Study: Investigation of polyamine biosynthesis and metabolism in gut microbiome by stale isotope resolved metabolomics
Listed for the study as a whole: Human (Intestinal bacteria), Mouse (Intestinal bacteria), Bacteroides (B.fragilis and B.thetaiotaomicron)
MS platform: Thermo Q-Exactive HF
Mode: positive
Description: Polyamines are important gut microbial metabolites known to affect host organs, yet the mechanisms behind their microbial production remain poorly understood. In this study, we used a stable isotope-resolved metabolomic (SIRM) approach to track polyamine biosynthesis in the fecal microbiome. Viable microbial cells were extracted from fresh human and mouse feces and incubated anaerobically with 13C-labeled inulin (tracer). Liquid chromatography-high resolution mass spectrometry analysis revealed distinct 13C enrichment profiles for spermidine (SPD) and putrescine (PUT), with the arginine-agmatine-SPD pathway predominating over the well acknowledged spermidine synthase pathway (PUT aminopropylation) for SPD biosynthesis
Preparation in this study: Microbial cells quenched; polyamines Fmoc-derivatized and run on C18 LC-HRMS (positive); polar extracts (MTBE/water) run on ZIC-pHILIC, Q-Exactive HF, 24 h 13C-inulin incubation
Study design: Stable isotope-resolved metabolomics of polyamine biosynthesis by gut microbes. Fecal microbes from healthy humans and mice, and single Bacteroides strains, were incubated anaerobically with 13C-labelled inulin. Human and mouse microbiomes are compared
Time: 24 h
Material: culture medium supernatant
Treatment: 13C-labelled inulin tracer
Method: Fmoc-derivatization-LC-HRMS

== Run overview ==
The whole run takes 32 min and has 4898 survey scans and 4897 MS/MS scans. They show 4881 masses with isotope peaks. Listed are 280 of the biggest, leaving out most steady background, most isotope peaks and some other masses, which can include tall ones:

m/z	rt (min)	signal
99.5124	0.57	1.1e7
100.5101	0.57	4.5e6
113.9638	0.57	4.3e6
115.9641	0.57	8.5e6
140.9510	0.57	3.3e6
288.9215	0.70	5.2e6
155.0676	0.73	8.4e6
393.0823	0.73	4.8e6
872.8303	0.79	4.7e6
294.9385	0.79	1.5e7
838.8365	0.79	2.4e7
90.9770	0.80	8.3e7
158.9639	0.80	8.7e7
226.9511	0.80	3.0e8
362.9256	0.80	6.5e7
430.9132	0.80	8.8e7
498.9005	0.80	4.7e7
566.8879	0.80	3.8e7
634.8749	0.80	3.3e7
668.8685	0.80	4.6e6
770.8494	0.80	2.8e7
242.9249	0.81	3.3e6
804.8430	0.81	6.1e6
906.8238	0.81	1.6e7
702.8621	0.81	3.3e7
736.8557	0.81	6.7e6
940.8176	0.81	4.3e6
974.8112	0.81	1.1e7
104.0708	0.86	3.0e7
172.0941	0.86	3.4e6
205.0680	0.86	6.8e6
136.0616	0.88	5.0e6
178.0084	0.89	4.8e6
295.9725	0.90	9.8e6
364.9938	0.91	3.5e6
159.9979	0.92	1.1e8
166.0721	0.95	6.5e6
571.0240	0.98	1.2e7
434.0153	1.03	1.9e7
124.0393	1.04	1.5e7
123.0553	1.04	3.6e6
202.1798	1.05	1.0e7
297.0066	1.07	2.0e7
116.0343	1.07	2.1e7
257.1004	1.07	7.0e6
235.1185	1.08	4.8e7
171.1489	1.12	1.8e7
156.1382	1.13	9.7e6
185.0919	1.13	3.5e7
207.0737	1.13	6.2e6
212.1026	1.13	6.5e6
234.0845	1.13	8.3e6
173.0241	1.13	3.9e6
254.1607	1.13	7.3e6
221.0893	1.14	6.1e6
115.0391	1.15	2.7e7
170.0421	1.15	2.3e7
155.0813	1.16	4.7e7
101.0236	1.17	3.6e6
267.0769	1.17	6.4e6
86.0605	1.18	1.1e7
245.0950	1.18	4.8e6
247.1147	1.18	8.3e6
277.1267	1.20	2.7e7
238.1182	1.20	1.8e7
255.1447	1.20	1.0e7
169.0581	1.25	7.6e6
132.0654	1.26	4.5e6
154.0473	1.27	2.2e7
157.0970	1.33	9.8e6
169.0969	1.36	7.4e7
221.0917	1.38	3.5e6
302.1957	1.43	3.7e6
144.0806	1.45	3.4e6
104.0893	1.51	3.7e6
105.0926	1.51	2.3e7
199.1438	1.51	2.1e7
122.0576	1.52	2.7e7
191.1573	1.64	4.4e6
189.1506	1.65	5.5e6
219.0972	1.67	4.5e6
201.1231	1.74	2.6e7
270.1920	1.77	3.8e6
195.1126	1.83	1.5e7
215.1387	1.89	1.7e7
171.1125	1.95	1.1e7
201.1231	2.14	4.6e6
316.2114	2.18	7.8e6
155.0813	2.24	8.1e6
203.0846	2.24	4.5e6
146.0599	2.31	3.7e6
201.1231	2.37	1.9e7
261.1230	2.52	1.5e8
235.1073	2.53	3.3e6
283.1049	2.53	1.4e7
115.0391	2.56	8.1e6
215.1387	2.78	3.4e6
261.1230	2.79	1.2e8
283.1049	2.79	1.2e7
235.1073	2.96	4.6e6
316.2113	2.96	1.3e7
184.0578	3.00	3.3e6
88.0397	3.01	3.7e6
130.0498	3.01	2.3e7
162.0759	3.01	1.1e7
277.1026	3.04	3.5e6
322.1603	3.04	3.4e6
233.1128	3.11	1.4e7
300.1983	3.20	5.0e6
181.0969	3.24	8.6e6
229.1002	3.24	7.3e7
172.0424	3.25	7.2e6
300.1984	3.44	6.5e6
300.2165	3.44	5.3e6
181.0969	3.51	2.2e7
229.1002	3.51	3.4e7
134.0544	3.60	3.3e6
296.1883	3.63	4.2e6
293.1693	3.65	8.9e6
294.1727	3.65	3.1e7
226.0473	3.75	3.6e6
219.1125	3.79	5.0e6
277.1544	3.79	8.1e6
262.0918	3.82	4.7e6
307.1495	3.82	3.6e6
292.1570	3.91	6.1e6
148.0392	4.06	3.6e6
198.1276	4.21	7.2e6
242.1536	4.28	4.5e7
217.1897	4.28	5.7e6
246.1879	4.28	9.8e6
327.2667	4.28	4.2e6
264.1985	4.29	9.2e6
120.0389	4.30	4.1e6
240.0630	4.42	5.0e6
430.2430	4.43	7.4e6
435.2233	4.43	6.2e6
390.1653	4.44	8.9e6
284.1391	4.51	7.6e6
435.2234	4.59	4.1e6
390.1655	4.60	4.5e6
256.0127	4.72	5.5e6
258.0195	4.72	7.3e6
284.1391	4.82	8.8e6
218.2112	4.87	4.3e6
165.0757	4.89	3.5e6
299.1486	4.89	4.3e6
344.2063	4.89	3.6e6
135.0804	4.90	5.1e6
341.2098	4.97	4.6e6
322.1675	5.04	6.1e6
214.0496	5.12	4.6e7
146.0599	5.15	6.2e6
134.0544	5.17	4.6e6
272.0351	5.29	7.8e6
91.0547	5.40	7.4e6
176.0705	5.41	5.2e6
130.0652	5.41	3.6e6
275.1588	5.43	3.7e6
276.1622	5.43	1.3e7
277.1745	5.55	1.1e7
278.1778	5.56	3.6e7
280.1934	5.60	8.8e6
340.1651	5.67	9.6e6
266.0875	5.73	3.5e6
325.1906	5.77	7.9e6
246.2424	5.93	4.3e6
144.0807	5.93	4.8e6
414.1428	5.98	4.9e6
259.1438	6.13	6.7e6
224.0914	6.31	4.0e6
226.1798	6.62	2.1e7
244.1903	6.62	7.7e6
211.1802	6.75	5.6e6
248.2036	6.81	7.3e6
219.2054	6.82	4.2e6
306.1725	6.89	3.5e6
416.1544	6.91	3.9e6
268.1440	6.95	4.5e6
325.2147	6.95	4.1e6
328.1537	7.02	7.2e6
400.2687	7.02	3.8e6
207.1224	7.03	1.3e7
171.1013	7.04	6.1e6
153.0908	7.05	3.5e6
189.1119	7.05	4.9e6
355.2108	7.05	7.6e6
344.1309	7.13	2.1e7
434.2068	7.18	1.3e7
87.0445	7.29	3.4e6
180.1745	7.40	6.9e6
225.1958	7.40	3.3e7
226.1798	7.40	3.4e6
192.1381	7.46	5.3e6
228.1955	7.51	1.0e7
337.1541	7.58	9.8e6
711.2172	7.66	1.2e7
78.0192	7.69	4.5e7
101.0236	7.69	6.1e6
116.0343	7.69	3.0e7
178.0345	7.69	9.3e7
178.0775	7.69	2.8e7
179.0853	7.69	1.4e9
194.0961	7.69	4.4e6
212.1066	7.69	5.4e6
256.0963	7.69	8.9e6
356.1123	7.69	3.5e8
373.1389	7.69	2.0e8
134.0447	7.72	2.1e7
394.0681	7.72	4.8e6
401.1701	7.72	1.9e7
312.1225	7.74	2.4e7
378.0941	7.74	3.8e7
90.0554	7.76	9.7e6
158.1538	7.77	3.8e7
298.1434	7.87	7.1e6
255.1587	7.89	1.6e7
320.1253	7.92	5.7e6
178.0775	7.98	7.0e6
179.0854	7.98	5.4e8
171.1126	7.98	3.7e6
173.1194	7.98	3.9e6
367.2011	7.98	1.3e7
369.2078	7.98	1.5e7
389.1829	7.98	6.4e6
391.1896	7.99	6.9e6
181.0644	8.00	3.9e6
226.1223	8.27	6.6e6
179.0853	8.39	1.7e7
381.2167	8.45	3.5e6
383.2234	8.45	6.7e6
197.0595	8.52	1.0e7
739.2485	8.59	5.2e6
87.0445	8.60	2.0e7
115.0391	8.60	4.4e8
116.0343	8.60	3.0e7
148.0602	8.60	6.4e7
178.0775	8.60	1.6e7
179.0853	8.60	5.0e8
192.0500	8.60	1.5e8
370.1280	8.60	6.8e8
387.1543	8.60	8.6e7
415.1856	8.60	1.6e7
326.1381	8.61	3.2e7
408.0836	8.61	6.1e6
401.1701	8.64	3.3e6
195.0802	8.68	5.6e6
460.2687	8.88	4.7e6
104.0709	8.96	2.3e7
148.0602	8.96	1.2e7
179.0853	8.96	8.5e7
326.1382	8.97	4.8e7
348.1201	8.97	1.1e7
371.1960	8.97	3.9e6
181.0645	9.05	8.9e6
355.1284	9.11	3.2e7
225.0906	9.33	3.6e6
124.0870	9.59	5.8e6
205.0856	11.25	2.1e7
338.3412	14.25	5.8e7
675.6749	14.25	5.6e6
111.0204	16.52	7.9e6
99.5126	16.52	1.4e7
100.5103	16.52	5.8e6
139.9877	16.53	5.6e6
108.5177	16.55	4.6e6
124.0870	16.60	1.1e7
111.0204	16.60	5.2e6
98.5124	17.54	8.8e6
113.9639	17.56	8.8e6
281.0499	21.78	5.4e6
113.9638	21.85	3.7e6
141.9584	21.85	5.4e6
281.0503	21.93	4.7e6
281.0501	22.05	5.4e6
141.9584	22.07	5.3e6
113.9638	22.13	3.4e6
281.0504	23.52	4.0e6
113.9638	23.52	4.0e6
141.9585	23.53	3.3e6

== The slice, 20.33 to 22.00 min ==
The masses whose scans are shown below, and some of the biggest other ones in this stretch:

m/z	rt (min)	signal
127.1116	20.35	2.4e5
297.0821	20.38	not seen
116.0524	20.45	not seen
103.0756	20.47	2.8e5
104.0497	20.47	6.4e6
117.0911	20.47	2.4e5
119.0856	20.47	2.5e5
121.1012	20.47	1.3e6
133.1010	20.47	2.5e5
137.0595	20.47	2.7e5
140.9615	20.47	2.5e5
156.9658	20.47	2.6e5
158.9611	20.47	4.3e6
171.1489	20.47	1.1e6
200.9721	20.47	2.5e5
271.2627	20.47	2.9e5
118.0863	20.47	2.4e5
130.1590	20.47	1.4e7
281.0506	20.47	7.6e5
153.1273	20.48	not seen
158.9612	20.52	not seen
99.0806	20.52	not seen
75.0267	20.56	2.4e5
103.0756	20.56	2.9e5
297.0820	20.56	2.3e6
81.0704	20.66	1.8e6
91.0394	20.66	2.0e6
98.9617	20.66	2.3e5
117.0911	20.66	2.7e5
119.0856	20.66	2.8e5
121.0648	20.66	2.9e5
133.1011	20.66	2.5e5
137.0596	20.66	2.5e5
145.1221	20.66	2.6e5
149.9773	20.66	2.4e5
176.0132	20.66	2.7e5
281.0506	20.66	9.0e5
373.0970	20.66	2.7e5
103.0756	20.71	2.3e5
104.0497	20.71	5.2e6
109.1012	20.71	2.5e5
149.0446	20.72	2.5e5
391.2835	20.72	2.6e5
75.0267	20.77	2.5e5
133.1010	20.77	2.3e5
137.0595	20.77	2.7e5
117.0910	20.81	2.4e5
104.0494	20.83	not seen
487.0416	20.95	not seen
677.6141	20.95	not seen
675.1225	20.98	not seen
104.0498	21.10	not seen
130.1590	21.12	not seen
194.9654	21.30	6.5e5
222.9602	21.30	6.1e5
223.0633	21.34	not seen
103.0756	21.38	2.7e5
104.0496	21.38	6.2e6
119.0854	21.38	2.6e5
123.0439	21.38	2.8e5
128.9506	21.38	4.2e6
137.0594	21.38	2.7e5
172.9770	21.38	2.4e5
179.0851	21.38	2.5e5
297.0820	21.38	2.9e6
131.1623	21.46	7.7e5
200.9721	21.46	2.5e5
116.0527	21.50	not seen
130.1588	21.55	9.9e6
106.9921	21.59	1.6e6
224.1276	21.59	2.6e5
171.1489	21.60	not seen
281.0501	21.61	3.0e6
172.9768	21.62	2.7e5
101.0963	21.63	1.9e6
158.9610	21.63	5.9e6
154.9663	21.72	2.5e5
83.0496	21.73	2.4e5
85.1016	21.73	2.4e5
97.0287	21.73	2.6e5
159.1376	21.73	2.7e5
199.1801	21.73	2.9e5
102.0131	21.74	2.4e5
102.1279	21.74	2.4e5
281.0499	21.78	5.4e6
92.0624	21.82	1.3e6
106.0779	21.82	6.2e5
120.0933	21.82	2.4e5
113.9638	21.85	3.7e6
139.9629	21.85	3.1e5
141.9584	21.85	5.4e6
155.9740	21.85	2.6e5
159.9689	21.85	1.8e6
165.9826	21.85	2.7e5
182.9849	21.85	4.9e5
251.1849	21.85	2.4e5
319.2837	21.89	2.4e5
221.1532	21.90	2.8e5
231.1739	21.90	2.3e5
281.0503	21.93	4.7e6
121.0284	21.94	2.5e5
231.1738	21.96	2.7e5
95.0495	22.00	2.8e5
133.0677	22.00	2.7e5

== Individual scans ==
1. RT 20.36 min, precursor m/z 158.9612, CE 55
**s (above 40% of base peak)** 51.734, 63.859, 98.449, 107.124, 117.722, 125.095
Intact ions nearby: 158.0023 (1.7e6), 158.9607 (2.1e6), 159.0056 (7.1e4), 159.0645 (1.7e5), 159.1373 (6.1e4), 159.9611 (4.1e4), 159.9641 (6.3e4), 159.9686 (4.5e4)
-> Reads as inorganic or metal-containing ion. A better scan would help confirm this.

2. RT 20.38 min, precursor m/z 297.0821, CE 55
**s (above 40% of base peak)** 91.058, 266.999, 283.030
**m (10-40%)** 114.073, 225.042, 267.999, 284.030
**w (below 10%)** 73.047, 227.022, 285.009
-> Reads as siloxane background ion.

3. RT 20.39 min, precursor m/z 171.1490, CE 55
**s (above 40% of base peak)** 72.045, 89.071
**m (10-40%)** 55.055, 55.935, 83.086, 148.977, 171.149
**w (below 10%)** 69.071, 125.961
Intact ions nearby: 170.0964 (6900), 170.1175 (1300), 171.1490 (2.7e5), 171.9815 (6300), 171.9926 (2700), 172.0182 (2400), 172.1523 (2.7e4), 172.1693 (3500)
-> Ion C9H19N2O+, likely [M+H]+ of C9H18N2O; structure open.
Peaks: 55.055 C4H7+ loss of C5H12N2O; 69.071 C5H9+ loss of C4H10N2O; 72.045 C3H6NO+ loss of C6H13N; 83.086 C6H11+ loss of C3H8N2O; 89.071 C3H9N2O+ loss of C6H10; 171.149 C9H19N2O+ precursor
Candidates for C9H18N2O [M+H]+, with the chance of each: 3-Cyclohexyl-1,1-dimethylurea, CN(C)C(=O)NC1CCCCC1 (0.27); something else (0.73)

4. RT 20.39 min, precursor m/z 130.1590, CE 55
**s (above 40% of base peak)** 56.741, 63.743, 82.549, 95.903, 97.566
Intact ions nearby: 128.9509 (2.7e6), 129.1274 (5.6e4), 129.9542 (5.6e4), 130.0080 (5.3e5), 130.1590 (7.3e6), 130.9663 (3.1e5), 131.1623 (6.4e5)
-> Composition C8H20N+; not identified further. A better scan would help confirm this. Much of the strong signal is not assigned to this ion.

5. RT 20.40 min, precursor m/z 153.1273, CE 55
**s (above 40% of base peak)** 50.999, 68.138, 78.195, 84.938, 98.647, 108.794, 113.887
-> Ion C10H17O+, likely [M+H]+ of C10H16O; structure open. Much of the strong signal is not assigned to this ion.

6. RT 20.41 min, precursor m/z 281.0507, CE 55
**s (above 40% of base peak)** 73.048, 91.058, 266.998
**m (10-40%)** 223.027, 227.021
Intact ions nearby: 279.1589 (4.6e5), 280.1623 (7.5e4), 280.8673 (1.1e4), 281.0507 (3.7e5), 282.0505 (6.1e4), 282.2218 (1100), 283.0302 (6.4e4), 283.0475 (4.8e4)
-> Reads as siloxane background ion.

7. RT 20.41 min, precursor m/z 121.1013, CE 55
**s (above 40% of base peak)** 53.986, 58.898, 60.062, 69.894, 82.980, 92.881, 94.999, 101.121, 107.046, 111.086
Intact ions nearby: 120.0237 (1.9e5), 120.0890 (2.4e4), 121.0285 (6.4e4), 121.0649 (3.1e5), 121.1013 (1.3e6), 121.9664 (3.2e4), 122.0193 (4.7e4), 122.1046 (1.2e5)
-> Composition C9H13+; not identified further. A better scan would help confirm this. Much of the strong signal is not assigned to this ion.

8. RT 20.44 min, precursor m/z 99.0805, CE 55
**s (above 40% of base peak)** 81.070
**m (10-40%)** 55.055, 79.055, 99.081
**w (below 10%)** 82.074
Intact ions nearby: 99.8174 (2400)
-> Ion C6H11O+, likely [M+H]+ of C6H10O; structure open.
Peaks: 55.055 C4H7+ loss of C2H4O; 81.070 C6H9+ loss of H2O; 99.081 C6H11O+ precursor
Candidates for C6H10O [M+H]+, with the chance of each: Cyclohexanone, O=C1CCCCC1 (0.25); 3-methylcyclopentanone, CC1CCC(=O)C1 (0.08); 4-hexen-3-one, CC=CC(=O)CC (0.07); something else (0.60)

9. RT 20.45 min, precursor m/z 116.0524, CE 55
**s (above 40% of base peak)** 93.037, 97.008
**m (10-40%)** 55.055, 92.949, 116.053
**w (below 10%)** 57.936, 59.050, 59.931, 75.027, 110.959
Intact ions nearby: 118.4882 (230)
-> Tentative composition C5H10NS+. Much of the strong signal is not assigned to this ion.

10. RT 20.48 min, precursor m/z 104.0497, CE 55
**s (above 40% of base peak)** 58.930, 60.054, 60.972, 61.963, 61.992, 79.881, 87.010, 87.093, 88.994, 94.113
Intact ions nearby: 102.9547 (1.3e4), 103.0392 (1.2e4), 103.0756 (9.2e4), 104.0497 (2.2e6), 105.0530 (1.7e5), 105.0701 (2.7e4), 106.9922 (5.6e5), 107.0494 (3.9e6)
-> Composition C7H6N+; not identified further. A better scan would help confirm this. Much of the strong signal is not assigned to this ion.

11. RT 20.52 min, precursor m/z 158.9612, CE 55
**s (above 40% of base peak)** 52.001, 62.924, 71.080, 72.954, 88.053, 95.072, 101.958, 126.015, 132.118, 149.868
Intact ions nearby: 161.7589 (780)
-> Reads as inorganic or metal-containing ion. A better scan would help confirm this.

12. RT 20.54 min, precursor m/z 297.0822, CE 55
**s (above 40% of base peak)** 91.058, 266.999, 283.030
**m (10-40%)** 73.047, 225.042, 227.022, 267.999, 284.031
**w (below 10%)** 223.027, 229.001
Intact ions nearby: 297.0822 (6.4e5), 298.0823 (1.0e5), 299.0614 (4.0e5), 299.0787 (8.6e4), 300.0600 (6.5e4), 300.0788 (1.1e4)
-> Reads as siloxane background ion.

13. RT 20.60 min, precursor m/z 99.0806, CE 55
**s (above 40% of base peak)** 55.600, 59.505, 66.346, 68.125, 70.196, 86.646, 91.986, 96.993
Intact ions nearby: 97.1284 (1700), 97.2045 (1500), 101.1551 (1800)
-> Composition C6H11O+; not identified further. A better scan would help confirm this. Much of the strong signal is not assigned to this ion.

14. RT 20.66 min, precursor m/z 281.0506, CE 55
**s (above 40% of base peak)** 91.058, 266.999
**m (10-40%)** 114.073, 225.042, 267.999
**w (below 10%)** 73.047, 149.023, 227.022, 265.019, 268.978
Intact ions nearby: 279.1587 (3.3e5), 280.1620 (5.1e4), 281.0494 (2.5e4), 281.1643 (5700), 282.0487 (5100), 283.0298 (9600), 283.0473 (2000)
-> Reads as siloxane background ion.

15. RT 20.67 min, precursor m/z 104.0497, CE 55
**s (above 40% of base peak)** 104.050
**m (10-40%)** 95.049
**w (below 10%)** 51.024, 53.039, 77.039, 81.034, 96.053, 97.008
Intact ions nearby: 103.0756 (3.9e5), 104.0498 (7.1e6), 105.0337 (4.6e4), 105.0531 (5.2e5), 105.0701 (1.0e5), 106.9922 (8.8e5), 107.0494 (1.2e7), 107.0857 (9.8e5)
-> Composition C7H6N+; not identified further.

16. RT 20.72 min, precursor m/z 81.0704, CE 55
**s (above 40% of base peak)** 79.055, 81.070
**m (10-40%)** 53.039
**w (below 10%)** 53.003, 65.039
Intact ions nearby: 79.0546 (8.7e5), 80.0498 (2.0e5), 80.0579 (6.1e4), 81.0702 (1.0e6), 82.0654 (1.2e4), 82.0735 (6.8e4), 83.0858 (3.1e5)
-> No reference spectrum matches. Formula: undetermined. Precursor loses C2H4 to 53.039. Low-mass fragments fit 79.055 C6H7+.

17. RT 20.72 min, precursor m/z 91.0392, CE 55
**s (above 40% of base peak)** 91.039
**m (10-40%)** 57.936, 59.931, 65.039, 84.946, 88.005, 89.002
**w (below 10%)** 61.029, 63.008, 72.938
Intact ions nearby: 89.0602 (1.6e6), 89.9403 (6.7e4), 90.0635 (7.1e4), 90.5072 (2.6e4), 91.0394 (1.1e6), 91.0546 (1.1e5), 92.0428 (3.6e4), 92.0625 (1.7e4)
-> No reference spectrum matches. Formula: undetermined. Precursor loses C2H4 to 63.008, CH2O to 61.029.

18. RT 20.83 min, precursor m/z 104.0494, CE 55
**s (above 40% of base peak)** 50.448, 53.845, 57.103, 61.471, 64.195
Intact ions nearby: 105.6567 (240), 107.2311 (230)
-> Composition C7H6N+; not identified further. A better scan would help confirm this. Much of the strong signal is not assigned to this ion.

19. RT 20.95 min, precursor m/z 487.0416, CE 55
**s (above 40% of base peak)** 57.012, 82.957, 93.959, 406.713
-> Reads as inorganic or metal-containing ion.

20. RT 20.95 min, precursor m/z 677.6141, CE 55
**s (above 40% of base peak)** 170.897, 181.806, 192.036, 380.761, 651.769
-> Reads as inorganic or metal-containing ion.

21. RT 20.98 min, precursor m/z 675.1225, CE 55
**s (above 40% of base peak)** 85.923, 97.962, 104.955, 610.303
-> Reads as inorganic or metal-containing ion.

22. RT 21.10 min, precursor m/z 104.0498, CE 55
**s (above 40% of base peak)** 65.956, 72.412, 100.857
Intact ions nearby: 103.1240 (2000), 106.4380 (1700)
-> Composition C7H6N+; not identified further. A better scan would help confirm this. Much of the strong signal is not assigned to this ion.

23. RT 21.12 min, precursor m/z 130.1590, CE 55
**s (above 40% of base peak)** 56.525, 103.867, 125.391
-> Composition C8H20N+; not identified further. A better scan would help confirm this. Much of the strong signal is not assigned to this ion.

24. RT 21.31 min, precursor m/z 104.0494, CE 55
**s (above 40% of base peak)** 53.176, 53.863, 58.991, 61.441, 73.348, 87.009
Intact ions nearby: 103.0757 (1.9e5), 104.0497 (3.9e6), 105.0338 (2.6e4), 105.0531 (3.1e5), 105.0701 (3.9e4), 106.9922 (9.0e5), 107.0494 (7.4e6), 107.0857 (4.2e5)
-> Composition C7H6N+; not identified further. A better scan would help confirm this. Much of the strong signal is not assigned to this ion.

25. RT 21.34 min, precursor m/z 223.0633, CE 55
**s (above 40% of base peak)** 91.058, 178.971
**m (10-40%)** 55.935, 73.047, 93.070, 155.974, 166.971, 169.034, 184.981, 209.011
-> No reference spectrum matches. Formula: undetermined. Low-mass fragments fit 93.070 C7H9+.

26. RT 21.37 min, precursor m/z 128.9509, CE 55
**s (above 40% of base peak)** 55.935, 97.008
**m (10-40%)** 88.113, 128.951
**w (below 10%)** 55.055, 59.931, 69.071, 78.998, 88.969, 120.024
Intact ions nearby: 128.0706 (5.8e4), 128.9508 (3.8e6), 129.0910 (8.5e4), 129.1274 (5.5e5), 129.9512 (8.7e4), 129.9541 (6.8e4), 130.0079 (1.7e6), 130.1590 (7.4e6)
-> Likely iron adduct ion: FeC2H3NO2+.

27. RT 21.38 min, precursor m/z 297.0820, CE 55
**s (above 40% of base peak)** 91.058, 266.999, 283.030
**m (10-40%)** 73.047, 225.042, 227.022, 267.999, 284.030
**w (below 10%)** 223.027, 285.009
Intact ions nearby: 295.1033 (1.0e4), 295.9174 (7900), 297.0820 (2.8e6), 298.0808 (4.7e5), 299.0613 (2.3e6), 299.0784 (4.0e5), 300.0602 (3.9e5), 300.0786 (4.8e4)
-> Reads as siloxane background ion.

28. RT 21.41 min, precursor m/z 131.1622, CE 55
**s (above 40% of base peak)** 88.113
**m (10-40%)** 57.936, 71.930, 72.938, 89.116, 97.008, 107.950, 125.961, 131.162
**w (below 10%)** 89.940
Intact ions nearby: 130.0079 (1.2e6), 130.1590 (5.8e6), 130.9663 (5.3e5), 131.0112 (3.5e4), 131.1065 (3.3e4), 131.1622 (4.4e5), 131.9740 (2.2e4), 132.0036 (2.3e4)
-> Composition C8H20N+; not identified further. What was isolated is the M+1 isotope of that ion. The spectrum may be mixed.

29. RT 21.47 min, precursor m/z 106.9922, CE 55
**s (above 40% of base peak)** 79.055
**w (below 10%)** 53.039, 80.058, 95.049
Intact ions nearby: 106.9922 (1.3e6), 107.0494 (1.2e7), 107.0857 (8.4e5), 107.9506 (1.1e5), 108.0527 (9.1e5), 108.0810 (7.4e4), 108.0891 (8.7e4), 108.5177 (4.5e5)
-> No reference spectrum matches. Formula: undetermined. The spectrum may be mixed.

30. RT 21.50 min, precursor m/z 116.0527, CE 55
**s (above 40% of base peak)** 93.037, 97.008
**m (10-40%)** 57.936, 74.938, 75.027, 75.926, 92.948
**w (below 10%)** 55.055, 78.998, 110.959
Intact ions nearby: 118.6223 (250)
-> Tentative composition C5H10NS+. Much of the strong signal is not assigned to this ion.

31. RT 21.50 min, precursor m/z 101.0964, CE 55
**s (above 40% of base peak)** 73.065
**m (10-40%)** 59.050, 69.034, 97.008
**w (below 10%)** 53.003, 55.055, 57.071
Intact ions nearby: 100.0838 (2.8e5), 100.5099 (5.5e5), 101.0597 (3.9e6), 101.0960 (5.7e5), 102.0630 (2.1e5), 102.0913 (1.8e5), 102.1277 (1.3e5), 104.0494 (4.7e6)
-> Tentative composition C6H13O+. The spectrum may be mixed.
Peaks: 55.055 C4H7+ loss of C2H6O; 57.071 C4H9+ loss of C2H4O; 59.050 C3H7O+ loss of C3H6; 73.065 C4H9O+ loss of C2H4
Candidates for C6H12O [M+H]+, with the chance of each: 2-Methylpentanal, CCCC(C)C=O (0.18); 2-Hexanone, CCCCC(C)=O (0.10); 2-ethyl-2-methylcyclopropan-1-ol, CCC1(C)CC1O (0.05); 1-ethoxy-2-methylcyclopropane, CCOC1CC1C (0.03); something else (0.64)

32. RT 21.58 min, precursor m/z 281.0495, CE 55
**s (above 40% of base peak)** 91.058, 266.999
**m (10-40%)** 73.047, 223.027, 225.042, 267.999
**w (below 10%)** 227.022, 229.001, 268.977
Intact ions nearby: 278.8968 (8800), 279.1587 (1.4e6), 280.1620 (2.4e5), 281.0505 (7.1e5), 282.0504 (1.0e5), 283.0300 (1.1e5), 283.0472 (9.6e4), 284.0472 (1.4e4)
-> Reads as siloxane background ion.

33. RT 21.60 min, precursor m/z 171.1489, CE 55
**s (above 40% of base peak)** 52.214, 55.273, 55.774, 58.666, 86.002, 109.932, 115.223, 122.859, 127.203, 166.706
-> Composition C9H19N2O+; not identified further. A better scan would help confirm this. Much of the strong signal is not assigned to this ion.

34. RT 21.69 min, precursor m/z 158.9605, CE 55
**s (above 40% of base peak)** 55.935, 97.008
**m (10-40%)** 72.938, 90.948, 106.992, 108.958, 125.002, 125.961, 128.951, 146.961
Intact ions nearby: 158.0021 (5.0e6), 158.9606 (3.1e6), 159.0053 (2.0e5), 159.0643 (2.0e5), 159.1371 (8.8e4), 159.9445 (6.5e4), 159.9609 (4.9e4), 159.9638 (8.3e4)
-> Reads as inorganic or metal-containing ion.

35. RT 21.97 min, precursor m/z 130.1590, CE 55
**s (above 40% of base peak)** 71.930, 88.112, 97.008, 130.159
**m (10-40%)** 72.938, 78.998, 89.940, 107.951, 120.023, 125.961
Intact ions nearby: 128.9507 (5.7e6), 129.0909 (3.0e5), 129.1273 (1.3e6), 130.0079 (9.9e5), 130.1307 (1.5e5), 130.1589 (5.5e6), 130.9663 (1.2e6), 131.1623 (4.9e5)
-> Composition C8H20N+; not identified further. Much of the strong signal is not assigned to this ion.

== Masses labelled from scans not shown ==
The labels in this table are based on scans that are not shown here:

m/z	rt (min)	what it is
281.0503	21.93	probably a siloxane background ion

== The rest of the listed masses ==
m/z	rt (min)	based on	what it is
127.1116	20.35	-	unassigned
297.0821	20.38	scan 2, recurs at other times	probably a siloxane background ion (not in the survey scan, so doubtful) (perhaps background, or a peak's tail)
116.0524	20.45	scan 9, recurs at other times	tentatively C5H10NS+ (the spectrum may be mixed) (not in the survey scan, so doubtful) (perhaps background, or a peak's tail)
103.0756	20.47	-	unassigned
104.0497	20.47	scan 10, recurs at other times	probably C7H6N+ (the spectrum may be mixed) (perhaps background, or a peak's tail)
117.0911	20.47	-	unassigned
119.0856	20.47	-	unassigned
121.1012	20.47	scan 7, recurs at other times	probably C9H13+ (the spectrum may be mixed) (perhaps background, or a peak's tail)
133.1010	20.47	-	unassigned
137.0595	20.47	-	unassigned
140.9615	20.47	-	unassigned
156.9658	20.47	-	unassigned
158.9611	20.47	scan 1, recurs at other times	probably an inorganic or metal-containing ion (perhaps background, or a peak's tail)
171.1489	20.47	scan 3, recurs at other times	probably C9H18N2O [M+H]+ (perhaps background, or a peak's tail)
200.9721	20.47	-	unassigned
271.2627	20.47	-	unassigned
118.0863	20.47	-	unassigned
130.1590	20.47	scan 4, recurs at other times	probably C8H20N+ (the spectrum may be mixed) (perhaps background, or a peak's tail)
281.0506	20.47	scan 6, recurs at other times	probably a siloxane background ion (perhaps background, or a peak's tail)
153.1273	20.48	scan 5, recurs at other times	probably C10H16O [M+H]+ (the spectrum may be mixed) (not in the survey scan, so doubtful) (perhaps background, or a peak's tail)
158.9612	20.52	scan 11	probably an inorganic or metal-containing ion (not in the survey scan, so doubtful)
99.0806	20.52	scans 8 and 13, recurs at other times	probably C6H10O [M+H]+ (not in the survey scan, so doubtful) (perhaps background, or a peak's tail)
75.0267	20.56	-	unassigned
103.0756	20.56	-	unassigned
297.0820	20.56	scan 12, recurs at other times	probably a siloxane background ion (perhaps background, or a peak's tail)
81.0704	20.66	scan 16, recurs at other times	unassigned (perhaps background, or a peak's tail)
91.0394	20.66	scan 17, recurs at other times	unassigned (perhaps background, or a peak's tail)
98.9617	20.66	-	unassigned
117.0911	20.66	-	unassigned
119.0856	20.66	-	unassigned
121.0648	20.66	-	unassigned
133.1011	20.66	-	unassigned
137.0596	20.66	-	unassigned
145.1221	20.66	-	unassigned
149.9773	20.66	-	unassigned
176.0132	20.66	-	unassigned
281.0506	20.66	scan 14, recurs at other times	probably a siloxane background ion (perhaps background, or a peak's tail)
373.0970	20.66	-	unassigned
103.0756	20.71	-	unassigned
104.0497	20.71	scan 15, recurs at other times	probably C7H6N+ (perhaps background, or a peak's tail)
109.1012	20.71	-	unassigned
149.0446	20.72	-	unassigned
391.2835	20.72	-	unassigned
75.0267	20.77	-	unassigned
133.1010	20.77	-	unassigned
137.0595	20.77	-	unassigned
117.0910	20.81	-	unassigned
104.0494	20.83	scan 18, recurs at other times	probably C7H6N+ (the spectrum may be mixed) (not in the survey scan, so doubtful) (perhaps background, or a peak's tail)
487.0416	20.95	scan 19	probably an inorganic or metal-containing ion (not in the survey scan, so doubtful)
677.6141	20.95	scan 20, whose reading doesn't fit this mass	unassigned
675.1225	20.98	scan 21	probably an inorganic or metal-containing ion (not in the survey scan, so doubtful)
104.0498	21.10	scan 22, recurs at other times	probably C7H6N+ (the spectrum may be mixed) (not in the survey scan, so doubtful) (perhaps background, or a peak's tail)
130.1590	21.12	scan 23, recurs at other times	probably C8H20N+ (the spectrum may be mixed) (not in the survey scan, so doubtful) (perhaps background, or a peak's tail)
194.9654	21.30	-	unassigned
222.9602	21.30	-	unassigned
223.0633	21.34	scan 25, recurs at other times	unassigned (perhaps background, or a peak's tail)
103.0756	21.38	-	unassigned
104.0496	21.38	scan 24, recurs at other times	probably C7H6N+ (the spectrum may be mixed) (perhaps background, or a peak's tail)
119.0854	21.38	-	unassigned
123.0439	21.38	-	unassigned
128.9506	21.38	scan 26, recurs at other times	probably an iron adduct ion (perhaps background, or a peak's tail)
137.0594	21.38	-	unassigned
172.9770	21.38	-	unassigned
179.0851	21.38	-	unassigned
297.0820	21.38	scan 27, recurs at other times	probably a siloxane background ion (perhaps background, or a peak's tail)
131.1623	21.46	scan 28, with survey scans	probably an isotope peak of 130.1590
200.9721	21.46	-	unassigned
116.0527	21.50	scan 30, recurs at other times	tentatively C5H10NS+ (the spectrum may be mixed) (not in the survey scan, so doubtful) (perhaps background, or a peak's tail)
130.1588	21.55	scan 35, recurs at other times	probably C8H20N+ (the spectrum may be mixed) (perhaps background, or a peak's tail)
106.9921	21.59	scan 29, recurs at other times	unassigned (perhaps background, or a peak's tail)
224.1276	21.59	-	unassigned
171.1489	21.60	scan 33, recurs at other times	probably C9H19N2O+ (the spectrum may be mixed) (not in the survey scan, so doubtful) (perhaps background, or a peak's tail)
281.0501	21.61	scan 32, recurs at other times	probably a siloxane background ion (perhaps background, or a peak's tail)
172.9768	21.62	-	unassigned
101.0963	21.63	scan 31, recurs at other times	tentatively C6H13O+ (the spectrum may be mixed) (perhaps background, or a peak's tail)
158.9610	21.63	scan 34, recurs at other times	probably an inorganic or metal-containing ion (perhaps background, or a peak's tail)
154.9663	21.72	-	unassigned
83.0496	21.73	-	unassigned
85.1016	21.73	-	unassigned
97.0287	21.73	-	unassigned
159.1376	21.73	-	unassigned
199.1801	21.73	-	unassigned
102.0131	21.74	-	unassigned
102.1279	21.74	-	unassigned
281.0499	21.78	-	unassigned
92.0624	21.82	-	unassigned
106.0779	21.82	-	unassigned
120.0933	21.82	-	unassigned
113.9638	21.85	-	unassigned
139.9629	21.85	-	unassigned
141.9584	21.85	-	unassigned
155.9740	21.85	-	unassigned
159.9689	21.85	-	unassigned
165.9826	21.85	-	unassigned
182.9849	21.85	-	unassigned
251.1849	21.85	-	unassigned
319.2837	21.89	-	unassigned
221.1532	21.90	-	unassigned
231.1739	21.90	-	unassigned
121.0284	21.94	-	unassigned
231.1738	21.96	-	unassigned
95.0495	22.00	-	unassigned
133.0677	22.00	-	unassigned